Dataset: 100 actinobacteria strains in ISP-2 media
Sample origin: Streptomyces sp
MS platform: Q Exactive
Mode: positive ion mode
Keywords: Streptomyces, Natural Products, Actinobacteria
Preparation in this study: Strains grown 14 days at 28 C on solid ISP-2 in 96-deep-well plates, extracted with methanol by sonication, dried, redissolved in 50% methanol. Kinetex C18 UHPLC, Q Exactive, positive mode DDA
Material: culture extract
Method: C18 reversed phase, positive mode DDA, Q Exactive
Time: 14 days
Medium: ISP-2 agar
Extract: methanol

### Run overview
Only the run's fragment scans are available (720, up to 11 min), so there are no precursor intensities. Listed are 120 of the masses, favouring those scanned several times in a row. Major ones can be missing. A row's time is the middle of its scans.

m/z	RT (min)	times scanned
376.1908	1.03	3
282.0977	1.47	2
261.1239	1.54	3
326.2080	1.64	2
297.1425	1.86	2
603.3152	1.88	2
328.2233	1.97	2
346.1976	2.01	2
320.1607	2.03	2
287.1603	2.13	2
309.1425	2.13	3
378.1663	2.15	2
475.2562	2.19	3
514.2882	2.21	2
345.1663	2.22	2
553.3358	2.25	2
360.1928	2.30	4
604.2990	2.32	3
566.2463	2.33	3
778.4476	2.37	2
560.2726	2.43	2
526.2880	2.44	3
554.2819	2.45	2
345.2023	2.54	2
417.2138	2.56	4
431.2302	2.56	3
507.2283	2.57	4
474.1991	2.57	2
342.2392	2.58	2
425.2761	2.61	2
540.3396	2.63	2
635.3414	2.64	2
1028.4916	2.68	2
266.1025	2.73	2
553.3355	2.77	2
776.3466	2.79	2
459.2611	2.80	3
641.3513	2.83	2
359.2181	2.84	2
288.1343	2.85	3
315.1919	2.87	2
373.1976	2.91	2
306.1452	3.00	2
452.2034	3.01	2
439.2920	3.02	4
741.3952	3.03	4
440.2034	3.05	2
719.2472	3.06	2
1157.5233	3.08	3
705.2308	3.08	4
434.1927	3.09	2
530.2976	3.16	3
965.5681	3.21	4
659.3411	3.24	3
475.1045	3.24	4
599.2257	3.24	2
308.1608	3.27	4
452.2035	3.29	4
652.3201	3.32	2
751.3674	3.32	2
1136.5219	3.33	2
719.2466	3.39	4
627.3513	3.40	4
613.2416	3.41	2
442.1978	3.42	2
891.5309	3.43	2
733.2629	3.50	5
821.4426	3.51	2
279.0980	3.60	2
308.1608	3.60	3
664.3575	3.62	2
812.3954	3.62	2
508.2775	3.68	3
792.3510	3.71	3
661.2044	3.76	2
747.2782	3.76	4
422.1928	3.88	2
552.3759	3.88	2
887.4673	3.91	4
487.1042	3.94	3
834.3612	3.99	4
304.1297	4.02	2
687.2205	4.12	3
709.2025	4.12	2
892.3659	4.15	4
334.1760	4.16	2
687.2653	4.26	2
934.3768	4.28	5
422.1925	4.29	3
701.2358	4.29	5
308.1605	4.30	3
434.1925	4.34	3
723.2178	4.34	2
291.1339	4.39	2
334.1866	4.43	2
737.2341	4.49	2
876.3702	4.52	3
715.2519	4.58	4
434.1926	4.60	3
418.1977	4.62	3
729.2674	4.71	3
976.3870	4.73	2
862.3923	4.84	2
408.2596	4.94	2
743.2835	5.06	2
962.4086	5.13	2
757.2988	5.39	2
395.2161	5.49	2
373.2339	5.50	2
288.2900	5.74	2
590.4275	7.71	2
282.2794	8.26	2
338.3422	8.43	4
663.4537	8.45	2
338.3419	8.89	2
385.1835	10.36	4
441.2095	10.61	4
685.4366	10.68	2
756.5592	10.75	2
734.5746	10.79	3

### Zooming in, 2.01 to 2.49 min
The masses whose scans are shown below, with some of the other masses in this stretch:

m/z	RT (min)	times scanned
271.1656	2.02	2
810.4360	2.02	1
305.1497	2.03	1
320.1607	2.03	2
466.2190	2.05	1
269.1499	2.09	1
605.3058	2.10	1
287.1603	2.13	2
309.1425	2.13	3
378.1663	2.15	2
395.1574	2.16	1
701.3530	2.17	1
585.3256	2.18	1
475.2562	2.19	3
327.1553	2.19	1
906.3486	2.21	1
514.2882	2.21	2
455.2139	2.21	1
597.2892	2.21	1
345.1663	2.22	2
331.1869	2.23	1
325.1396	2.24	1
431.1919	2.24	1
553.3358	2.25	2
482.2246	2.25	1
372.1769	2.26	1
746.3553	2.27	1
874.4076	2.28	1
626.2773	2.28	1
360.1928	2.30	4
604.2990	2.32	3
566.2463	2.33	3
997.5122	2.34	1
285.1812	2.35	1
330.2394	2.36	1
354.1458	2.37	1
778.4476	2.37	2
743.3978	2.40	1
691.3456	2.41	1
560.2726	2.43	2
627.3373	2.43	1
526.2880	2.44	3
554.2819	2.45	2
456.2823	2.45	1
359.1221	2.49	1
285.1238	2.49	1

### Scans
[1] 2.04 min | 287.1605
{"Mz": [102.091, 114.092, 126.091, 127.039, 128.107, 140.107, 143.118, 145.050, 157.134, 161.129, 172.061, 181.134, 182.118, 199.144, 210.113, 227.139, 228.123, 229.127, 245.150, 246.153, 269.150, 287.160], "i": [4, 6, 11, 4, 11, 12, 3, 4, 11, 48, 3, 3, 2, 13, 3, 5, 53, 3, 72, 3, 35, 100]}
Composition C13H23N2O5+; not identified further.
Peak formulas, by exact mass: 102.091 = C5H12NO+; 114.092 = C6H12NO+; 126.091 = C7H12NO+; 127.039 = C6H7O3+; 128.107 = C7H14NO+; 140.107 = C8H14NO+; 143.118 = C7H15N2O+; 145.050 = C6H9O4+; 157.134 = C8H17N2O+; 161.129 = C7H17N2O2+; 199.144 = C10H19N2O2+ loss of C3H4O3; 210.113 = C11H16NO3+ loss of C2H7NO2; 227.139 = C11H19N2O3+ loss of C2H4O2; 228.123 = C11H18NO4+ loss of C2H5NO; 245.150 = C11H21N2O4+ loss of C2H2O; 269.150 = C13H21N2O4+ loss of H2O; 287.160 = C13H23N2O5+ precursor

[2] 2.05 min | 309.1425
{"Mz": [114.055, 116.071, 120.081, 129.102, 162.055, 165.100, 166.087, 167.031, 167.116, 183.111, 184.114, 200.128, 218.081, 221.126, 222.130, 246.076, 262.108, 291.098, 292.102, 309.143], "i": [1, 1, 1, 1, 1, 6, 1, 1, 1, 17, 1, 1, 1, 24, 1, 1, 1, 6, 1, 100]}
Small ions: 120.081 C8H10N+, 116.071 C5H10NO2+.

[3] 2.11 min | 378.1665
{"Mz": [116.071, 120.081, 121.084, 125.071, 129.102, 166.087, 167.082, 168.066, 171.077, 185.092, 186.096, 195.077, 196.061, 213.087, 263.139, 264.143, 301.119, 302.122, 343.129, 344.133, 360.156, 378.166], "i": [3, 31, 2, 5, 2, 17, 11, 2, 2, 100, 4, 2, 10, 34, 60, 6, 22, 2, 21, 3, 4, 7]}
[M+H]+ of C18H23N3O6; a weak lead is Asp-Pro-Phe, NC(CC(=O)O)C(=O)N1CCCC1C(=O)NC(Cc1ccccc1)C(=O)O or something close to it.
Peak formulas, by exact mass: 120.081 = C8H10N+; 125.071 = C6H9N2O+; 166.087 = C9H12NO2+; 167.082 = C8H11N2O2+; 185.092 = C8H13N2O3+; 196.061 = C9H10NO4+; 213.087 = C9H13N2O4+; 263.139 = C14H19N2O3+; 301.119 = C16H17N2O4+ loss of C2H7NO2; 343.129 = C18H19N2O5+ loss of H2O + NH3; 360.156 = C18H22N3O5+ loss of H2O; 378.166 = C18H24N3O6+ precursor

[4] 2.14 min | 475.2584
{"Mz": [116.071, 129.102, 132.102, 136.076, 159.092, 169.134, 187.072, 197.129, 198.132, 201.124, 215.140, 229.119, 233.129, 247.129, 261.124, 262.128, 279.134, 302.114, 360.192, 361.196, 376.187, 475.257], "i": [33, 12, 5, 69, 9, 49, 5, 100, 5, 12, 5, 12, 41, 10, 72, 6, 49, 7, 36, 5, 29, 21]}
Small ions: 169.134 C9H17N2O+, 159.092 C10H11N2+, 136.076 C8H10NO+, 129.102 C6H13N2O+, 116.071 C5H10NO2+. Often a marker: 136.076 (tyrosine immonium); isomers are possible.

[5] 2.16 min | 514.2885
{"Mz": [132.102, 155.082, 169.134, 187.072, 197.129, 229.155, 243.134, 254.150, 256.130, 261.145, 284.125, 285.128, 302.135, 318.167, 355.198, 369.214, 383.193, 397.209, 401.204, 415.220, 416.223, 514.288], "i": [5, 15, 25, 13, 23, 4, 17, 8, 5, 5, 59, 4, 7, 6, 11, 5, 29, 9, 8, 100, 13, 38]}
C23H40N5O8+; most likely C23H39N5O8 as [M+H]+. No structure assigned.
Peak formulas, by exact mass: 132.102 = C6H14NO2+; 155.082 = C7H11N2O2+; 169.134 = C9H17N2O+; 187.072 = C7H11N2O4+; 197.129 = C10H17N2O2+; 229.155 = C11H21N2O3+; 243.134 = C11H19N2O4+; 254.150 = C12H20N3O3+; 256.130 = C11H18N3O4+; 261.145 = C11H21N2O5+; 284.125 = C12H18N3O5+; 302.135 = C12H20N3O6+; 318.167 = C13H24N3O6+; 355.198 = C16H27N4O5+; 369.214 = C17H29N4O5+; 383.193 = C17H27N4O6+; 397.209 = C18H29N4O6+; 401.204 = C17H29N4O7+; 415.220 = C18H31N4O7+ loss of C5H9NO; 514.288 = C23H40N5O8+ precursor

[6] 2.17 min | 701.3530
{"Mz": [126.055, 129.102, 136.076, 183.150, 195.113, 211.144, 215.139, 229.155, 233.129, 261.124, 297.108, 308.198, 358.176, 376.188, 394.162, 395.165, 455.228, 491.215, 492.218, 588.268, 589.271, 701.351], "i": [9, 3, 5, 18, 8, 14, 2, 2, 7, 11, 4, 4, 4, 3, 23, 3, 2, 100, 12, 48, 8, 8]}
Ranked ion formulas (unconfirmed): C42H48F3N2O4+ 0.84. If right, neutral C42H47F3N2O4, [M+H]+. Assuming C42H48F3N2O4+: assigned ions: 588.268 C39H36F2NO2+, 183.150 C10H19N2O+.

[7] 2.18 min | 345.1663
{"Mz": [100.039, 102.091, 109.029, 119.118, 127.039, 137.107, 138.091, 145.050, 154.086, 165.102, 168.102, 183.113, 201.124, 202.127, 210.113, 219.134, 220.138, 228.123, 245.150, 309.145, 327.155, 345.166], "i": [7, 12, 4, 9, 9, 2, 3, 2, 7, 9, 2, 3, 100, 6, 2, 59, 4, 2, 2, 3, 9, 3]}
Tentative composition C15H25N2O7+.
Peak formulas, by exact mass: 100.039 = C4H6NO2+; 102.091 = C5H12NO+; 109.029 = C6H5O2+; 119.118 = C5H15N2O+; 127.039 = C6H7O3+; 154.086 = C8H12NO2+; 165.102 = C9H13N2O+; 201.124 = C9H17N2O3+; 219.134 = C9H19N2O4+; 327.155 = C15H23N2O6+ loss of H2O; 345.166 = C15H25N2O7+ precursor

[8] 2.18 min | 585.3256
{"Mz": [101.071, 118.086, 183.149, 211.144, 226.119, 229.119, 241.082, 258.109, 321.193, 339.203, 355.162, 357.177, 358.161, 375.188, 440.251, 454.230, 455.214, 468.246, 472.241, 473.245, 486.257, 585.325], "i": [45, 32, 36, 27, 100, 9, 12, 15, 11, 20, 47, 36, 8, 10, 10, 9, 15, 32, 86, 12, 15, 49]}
C26H45N6O9+; most likely C26H44N6O9 as [M+H]+. No structure assigned.
Structure candidates for C26H44N6O9 [M+H]+, most likely first: CC(C)CC(N)C(=O)N1CCCC1C(=O)NC(CCC(N)=O)C(=O)NC(CCC(=O)O)C(=O)NC(C(=O)O)C(C)C (in silico), p=0.11; CCC(C)C(N)C(=O)N1CCCC1C(=O)NC(CCC(N)=O)C(=O)NC(CCC(=O)O)C(=O)NC(C(=O)O)C(C)C (in silico), p=0.06; not listed, p=0.83
Peak formulas, by exact mass: 101.071 = C4H9N2O+; 118.086 = C5H12NO2+; 183.149 = C10H19N2O+; 211.144 = C11H19N2O2+; 226.119 = C10H16N3O3+; 258.109 = C10H16N3O5+; 321.193 = C16H25N4O3+; 339.203 = C16H27N4O4+; 355.162 = C15H23N4O6+; 357.177 = C15H25N4O6+; 358.161 = C15H24N3O7+; 375.188 = C15H27N4O7+; 440.251 = C20H34N5O6+; 454.230 = C20H32N5O7+; 455.214 = C20H31N4O8+; 468.246 = C21H34N5O7+; 472.241 = C20H34N5O8+; 486.257 = C21H36N5O8+ loss of C5H9NO; 585.325 = C26H45N6O9+ precursor

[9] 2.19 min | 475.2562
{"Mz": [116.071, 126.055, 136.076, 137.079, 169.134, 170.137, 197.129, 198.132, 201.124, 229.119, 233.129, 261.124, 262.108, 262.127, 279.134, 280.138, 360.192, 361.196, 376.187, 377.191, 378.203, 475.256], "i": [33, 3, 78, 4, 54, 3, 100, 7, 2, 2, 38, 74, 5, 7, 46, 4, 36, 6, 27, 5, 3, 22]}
C24H35N4O6+; most likely C24H34N4O6 as [M+H]+. No structure assigned. Class: Polypeptides.
Structure candidates for C24H34N4O6 [M+H]+, most likely first: CC(C)C(N)C(=O)N1CCCC1C(=O)NC(Cc1ccc(O)cc1)C(=O)N1CCCC1C(=O)O (in silico), p=0.23; not listed, p=0.77
Peak formulas, by exact mass: 116.071 = C5H10NO2+; 136.076 = C8H10NO+; 169.134 = C9H17N2O+; 197.129 = C10H17N2O2+; 233.129 = C13H17N2O2+; 261.124 = C14H17N2O3+; 262.108 = C14H16NO4+; 279.134 = C14H19N2O4+; 360.192 = C19H26N3O4+; 376.187 = C19H26N3O5+ loss of C5H9NO; 475.256 = C24H35N4O6+ precursor

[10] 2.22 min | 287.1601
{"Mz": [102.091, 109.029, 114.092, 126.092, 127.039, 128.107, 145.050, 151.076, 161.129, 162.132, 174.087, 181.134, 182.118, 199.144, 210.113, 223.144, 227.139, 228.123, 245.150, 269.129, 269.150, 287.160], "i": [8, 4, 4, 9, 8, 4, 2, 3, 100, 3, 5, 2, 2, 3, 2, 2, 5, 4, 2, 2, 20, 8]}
C13H23N2O5+; most likely C13H22N2O5 as [M+H]+. No structure assigned.
Peak formulas, by exact mass: 102.091 = C5H12NO+; 126.092 = C7H12NO+; 127.039 = C6H7O3+; 161.129 = C7H17N2O2+; 227.139 = C11H19N2O3+ loss of C2H4O2; 228.123 = C11H18NO4+ loss of C2H5NO; 269.150 = C13H21N2O4+ loss of H2O; 287.160 = C13H23N2O5+ precursor

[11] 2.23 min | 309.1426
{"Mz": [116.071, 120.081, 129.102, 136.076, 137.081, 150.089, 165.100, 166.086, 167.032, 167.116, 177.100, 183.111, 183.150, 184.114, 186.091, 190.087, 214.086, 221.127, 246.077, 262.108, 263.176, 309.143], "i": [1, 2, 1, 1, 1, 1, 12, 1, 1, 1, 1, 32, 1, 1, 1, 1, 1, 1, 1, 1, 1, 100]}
Comes out with scan 10, and the two masses fit one molecule, C13H22N2O5, as [M+H]+ there and [M+Na]+ here. From this scan alone: Tentative composition C15H21N2O5+. Another ion of the same compound would help confirm this.

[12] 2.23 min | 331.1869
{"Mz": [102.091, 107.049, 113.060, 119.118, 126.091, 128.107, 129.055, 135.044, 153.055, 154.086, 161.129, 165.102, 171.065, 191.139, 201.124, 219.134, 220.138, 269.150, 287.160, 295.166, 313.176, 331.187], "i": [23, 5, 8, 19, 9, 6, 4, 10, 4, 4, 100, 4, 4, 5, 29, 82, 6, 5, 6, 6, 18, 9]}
Tentative composition C15H27N2O6+.
Peak formulas, by exact mass: 102.091 = C5H12NO+; 107.049 = C7H7O+; 113.060 = C6H9O2+; 119.118 = C5H15N2O+; 126.091 = C7H12NO+; 128.107 = C7H14NO+; 129.055 = C6H9O3+; 135.044 = C8H7O2+; 153.055 = C8H9O3+; 154.086 = C8H12NO2+; 161.129 = C7H17N2O2+; 191.139 = C8H19N2O3+; 201.124 = C9H17N2O3+; 219.134 = C9H19N2O4+; 269.150 = C13H21N2O4+ loss of C2H6O2; 287.160 = C13H23N2O5+ loss of C2H4O; 295.166 = C15H23N2O4+ loss of 2 H2O; 313.176 = C15H25N2O5+ loss of H2O; 331.187 = C15H27N2O6+ precursor

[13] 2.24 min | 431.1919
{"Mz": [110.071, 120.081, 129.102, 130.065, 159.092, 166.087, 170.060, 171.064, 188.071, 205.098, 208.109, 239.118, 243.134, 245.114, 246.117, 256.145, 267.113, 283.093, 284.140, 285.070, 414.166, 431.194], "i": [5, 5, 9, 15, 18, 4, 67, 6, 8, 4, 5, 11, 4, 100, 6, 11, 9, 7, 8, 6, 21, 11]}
[M+H]+ of C21H26N4O6; a weak lead is NC(Cc1c[nH]c2ccccc12)C(=O)N1CCCC1C(=O)NC(CCC(=O)O)C(=O)O or something close to it.
Peak formulas, by exact mass: 110.071 = C5H8N3+; 120.081 = C8H10N+; 129.102 = C6H13N2O+; 130.065 = C9H8N+; 159.092 = C10H11N2+; 166.087 = C9H12NO2+; 170.060 = C11H8NO+; 188.071 = C11H10NO2+; 205.098 = C11H13N2O2+; 208.109 = C10H14N3O2+; 239.118 = C15H15N2O+; 245.114 = C10H17N2O5+; 256.145 = C15H18N3O+; 267.113 = C16H15N2O2+; 283.093 = C12H15N2O6+; 284.140 = C16H18N3O2+; 414.166 = C21H24N3O6+ loss of NH3; 431.194 = C21H27N4O6+ precursor

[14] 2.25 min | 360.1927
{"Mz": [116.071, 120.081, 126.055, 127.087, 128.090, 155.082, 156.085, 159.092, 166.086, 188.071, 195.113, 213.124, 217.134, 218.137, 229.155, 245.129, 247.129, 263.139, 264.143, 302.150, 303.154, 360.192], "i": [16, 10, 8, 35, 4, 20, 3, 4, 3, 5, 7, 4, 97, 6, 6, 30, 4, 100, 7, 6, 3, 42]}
[M+H]+ of C19H25N3O4; a weak lead is Pro-Pro-Phe, O=C(O)C(Cc1ccccc1)NC(=O)C1CCCN1C(=O)C1CCCN1 or something close to it.
Peak formulas, by exact mass: 116.071 = C5H10NO2+; 120.081 = C8H10N+; 126.055 = C6H8NO2+; 127.087 = C6H11N2O+; 155.082 = C7H11N2O2+; 188.071 = C11H10NO2+; 195.113 = C10H15N2O2+; 213.124 = C10H17N2O3+; 217.134 = C13H17N2O+; 229.155 = C11H21N2O3+; 245.129 = C14H17N2O2+; 263.139 = C14H19N2O3+ loss of C5H7NO; 302.150 = C16H20N3O3+ loss of C3H6O; 360.192 = C19H26N3O4+ precursor

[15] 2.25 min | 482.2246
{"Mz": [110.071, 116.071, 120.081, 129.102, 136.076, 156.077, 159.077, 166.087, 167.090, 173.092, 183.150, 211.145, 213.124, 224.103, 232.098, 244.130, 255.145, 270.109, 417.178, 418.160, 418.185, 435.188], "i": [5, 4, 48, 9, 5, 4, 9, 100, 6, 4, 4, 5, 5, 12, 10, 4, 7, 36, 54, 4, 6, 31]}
Small ions: 129.102 C6H13N2O+, 120.081 C8H10N+. Often a marker: 120.081 (phenylalanine immonium); isomers are possible.

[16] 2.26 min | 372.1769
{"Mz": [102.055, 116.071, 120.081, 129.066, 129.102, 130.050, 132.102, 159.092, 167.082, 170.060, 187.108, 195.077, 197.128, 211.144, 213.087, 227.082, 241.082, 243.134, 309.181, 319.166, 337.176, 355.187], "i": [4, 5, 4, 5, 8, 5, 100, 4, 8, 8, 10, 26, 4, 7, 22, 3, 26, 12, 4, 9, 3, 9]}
C16H26N3O7+; most likely C16H25N3O7 as [M+H]+. No structure assigned.
Structure candidates, most likely first: Glu-Glu-Ile, CCC(C)C(NC(=O)C(CCC(=O)O)NC(=O)C(N)CCC(=O)O)C(=O)O as [M+H-H2O]+, p=0.05; Glu-Glu-Leu, CC(C)CC(NC(=O)C(CCC(=O)O)NC(=O)C(N)CCC(=O)O)C(=O)O as [M+H-H2O]+, p=0.04; CCC(C)C(NC(=O)C(CCC(=O)O)NC(=O)C1CCC(=O)N1)C(=O)O as [M+H]+ (in silico), p=0.04; not listed, p=0.87
Peak formulas, by exact mass: 116.071 = C5H10NO2+; 120.081 = C8H10N+; 129.066 = C5H9N2O2+; 129.102 = C6H13N2O+; 130.050 = C5H8NO3+; 132.102 = C6H14NO2+; 167.082 = C8H11N2O2+; 170.060 = C11H8NO+; 187.108 = C8H15N2O3+; 195.077 = C9H11N2O3+; 211.144 = C11H19N2O2+; 213.087 = C9H13N2O4+; 241.082 = C10H13N2O5+; 243.134 = C11H19N2O4+

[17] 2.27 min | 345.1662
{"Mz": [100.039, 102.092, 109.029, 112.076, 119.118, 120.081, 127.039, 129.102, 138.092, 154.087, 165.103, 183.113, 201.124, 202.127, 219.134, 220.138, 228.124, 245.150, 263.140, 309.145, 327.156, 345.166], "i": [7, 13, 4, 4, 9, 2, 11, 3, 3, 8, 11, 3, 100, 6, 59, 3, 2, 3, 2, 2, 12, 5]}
Tentative composition C15H25N2O7+.
Peak formulas, by exact mass: 100.039 = C4H6NO2+; 102.092 = C5H12NO+; 109.029 = C6H5O2+; 119.118 = C5H15N2O+; 127.039 = C6H7O3+; 154.087 = C8H12NO2+; 165.103 = C9H13N2O+; 201.124 = C9H17N2O3+; 219.134 = C9H19N2O4+; 327.156 = C15H23N2O6+ loss of H2O; 345.166 = C15H25N2O7+ precursor

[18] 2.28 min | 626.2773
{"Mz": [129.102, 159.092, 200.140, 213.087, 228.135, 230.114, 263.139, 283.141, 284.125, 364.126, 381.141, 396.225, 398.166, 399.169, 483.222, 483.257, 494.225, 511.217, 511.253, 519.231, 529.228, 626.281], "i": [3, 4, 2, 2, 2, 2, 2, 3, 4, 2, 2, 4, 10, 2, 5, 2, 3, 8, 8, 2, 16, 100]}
Small ions: 159.092 C10H11N2+, 129.102 C6H13N2O+. Often a marker: 159.092 (tryptophan immonium); isomers are possible.

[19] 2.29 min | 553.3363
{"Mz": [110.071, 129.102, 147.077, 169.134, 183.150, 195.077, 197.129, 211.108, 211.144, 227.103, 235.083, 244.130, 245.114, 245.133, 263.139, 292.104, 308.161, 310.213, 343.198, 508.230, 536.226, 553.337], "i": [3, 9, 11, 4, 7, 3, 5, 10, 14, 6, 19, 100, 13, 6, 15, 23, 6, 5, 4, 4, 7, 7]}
[M+H]+ of C26H44N6O7; a weak lead is CC(C)CC(N)C(=O)N1CCCC1C(=O)NC(C(=O)N1CCCC1C(=O)NC(CCC(N)=O)C(=O)O)C(C)C or something close to it.
Peak formulas, by exact mass: 129.102 = C6H13N2O+; 147.077 = C5H11N2O3+; 169.134 = C9H17N2O+; 183.150 = C10H19N2O+; 197.129 = C10H17N2O2+; 211.108 = C10H15N2O3+; 211.144 = C11H19N2O2+; 235.083 = C10H11N4O3+; 244.130 = C10H18N3O4+; 263.139 = C14H19N2O3+; 292.104 = C12H14N5O4+; 308.161 = C15H22N3O4+; 310.213 = C16H28N3O3+; 343.198 = C15H27N4O5+; 553.337 = C26H45N6O7+ precursor

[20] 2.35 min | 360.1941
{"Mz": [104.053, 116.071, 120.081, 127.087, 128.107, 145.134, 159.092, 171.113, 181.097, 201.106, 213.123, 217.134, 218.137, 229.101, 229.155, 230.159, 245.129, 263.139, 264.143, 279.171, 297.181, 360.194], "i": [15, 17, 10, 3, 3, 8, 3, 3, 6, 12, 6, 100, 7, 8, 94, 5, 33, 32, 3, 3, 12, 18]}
[M+H]+ of C19H25N3O4; probably Pro-Phe-Pro, O=C(NC(Cc1ccccc1)C(=O)N1CCCC1C(=O)O)C1CCCN1 or a near isomer.
Peak formulas, by exact mass: 116.071 = C5H10NO2+; 120.081 = C8H10N+; 145.134 = C7H17N2O+; 181.097 = C9H13N2O2+; 213.123 = C10H17N2O3+; 217.134 = C13H17N2O+; 229.101 = C18H13+; 229.155 = C11H21N2O3+; 245.129 = C14H17N2O2+; 263.139 = C14H19N2O3+ loss of C5H7NO; 360.194 = C19H26N3O4+ precursor

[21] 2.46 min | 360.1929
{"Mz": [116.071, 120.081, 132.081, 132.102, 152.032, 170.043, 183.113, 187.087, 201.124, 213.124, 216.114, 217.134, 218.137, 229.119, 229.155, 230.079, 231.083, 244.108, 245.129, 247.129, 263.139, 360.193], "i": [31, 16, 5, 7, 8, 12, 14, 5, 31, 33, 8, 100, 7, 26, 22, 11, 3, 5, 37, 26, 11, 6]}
Composition C19H26N3O4+; not identified further. May be an in-source fragment.
Peak formulas, by exact mass: 116.071 = C5H10NO2+; 120.081 = C8H10N+; 132.081 = C9H10N+; 132.102 = C6H14NO2+; 183.113 = C9H15N2O2+; 187.087 = C11H11N2O+; 201.124 = C9H17N2O3+; 213.124 = C10H17N2O3+; 216.114 = C12H14N3O+; 217.134 = C13H17N2O+; 229.119 = C10H17N2O4+; 229.155 = C11H21N2O3+; 244.108 = C13H14N3O2+; 245.129 = C14H17N2O2+; 263.139 = C14H19N2O3+ loss of C5H7NO; 360.193 = C19H26N3O4+ precursor

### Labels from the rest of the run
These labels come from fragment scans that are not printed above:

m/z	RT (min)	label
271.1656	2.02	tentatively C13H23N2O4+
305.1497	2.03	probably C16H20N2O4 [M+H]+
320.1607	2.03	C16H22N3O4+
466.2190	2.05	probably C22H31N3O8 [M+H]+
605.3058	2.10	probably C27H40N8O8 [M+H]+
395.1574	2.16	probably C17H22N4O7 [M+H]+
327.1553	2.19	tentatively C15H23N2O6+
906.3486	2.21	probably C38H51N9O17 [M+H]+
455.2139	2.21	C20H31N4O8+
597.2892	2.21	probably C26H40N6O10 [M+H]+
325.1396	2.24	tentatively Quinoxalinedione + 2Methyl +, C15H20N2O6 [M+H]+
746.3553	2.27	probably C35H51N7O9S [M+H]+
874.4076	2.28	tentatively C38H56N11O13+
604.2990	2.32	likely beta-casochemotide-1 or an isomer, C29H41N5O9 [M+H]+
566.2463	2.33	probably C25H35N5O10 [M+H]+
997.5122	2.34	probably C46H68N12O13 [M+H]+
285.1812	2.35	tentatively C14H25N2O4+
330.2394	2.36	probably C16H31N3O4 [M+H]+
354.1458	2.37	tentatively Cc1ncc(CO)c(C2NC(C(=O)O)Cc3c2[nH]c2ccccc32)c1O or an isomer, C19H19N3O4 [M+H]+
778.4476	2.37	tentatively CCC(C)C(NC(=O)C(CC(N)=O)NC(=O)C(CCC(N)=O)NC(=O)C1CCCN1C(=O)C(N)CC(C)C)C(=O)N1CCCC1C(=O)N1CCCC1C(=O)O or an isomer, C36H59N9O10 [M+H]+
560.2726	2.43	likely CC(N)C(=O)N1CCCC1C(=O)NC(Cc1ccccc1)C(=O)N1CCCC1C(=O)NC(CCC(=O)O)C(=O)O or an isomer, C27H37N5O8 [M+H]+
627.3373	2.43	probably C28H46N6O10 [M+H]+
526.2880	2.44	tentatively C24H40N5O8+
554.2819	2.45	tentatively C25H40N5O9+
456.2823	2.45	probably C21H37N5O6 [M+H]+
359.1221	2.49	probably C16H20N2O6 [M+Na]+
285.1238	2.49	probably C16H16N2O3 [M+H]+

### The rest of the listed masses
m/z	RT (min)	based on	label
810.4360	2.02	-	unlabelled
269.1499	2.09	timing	probably [M+H-H2O]+ of the molecule that gives 287.1603 (C13H22N2O5)
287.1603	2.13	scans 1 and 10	probably C13H22N2O5 [M+H]+
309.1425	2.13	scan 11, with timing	tentatively C15H21N2O5+, though it may just be [M+Na]+ of the molecule that gives 287.1603 (C13H22N2O5)
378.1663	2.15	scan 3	tentatively Asp-Pro-Phe or an isomer, C18H23N3O6 [M+H]+
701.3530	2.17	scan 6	unlabelled
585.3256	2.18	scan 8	probably C26H44N6O9 [M+H]+
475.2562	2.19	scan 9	probably C24H34N4O6 [M+H]+
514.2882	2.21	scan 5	probably C23H39N5O8 [M+H]+
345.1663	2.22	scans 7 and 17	tentatively C15H25N2O7+
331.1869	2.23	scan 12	tentatively C15H27N2O6+
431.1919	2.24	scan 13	tentatively NC(Cc1c[nH]c2ccccc12)C(=O)N1CCCC1C(=O)NC(CCC(=O)O)C(=O)O or an isomer, C21H26N4O6 [M+H]+
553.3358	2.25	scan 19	tentatively CC(C)CC(N)C(=O)N1CCCC1C(=O)NC(C(=O)N1CCCC1C(=O)NC(CCC(N)=O)C(=O)O)C(C)C or an isomer, C26H44N6O7 [M+H]+
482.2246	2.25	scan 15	unlabelled
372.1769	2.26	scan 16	probably C16H25N3O7 [M+H]+
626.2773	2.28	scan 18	unlabelled
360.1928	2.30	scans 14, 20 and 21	likely Pro-Phe-Pro or an isomer, C19H25N3O4 [M+H]+
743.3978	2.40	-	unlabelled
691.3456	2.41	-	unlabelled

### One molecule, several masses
- At 2.13 min, 2 masses probably come from one molecule, C13H22N2O5: 287.1603 [M+H]+ and 269.1499 [M+H-H2O]+.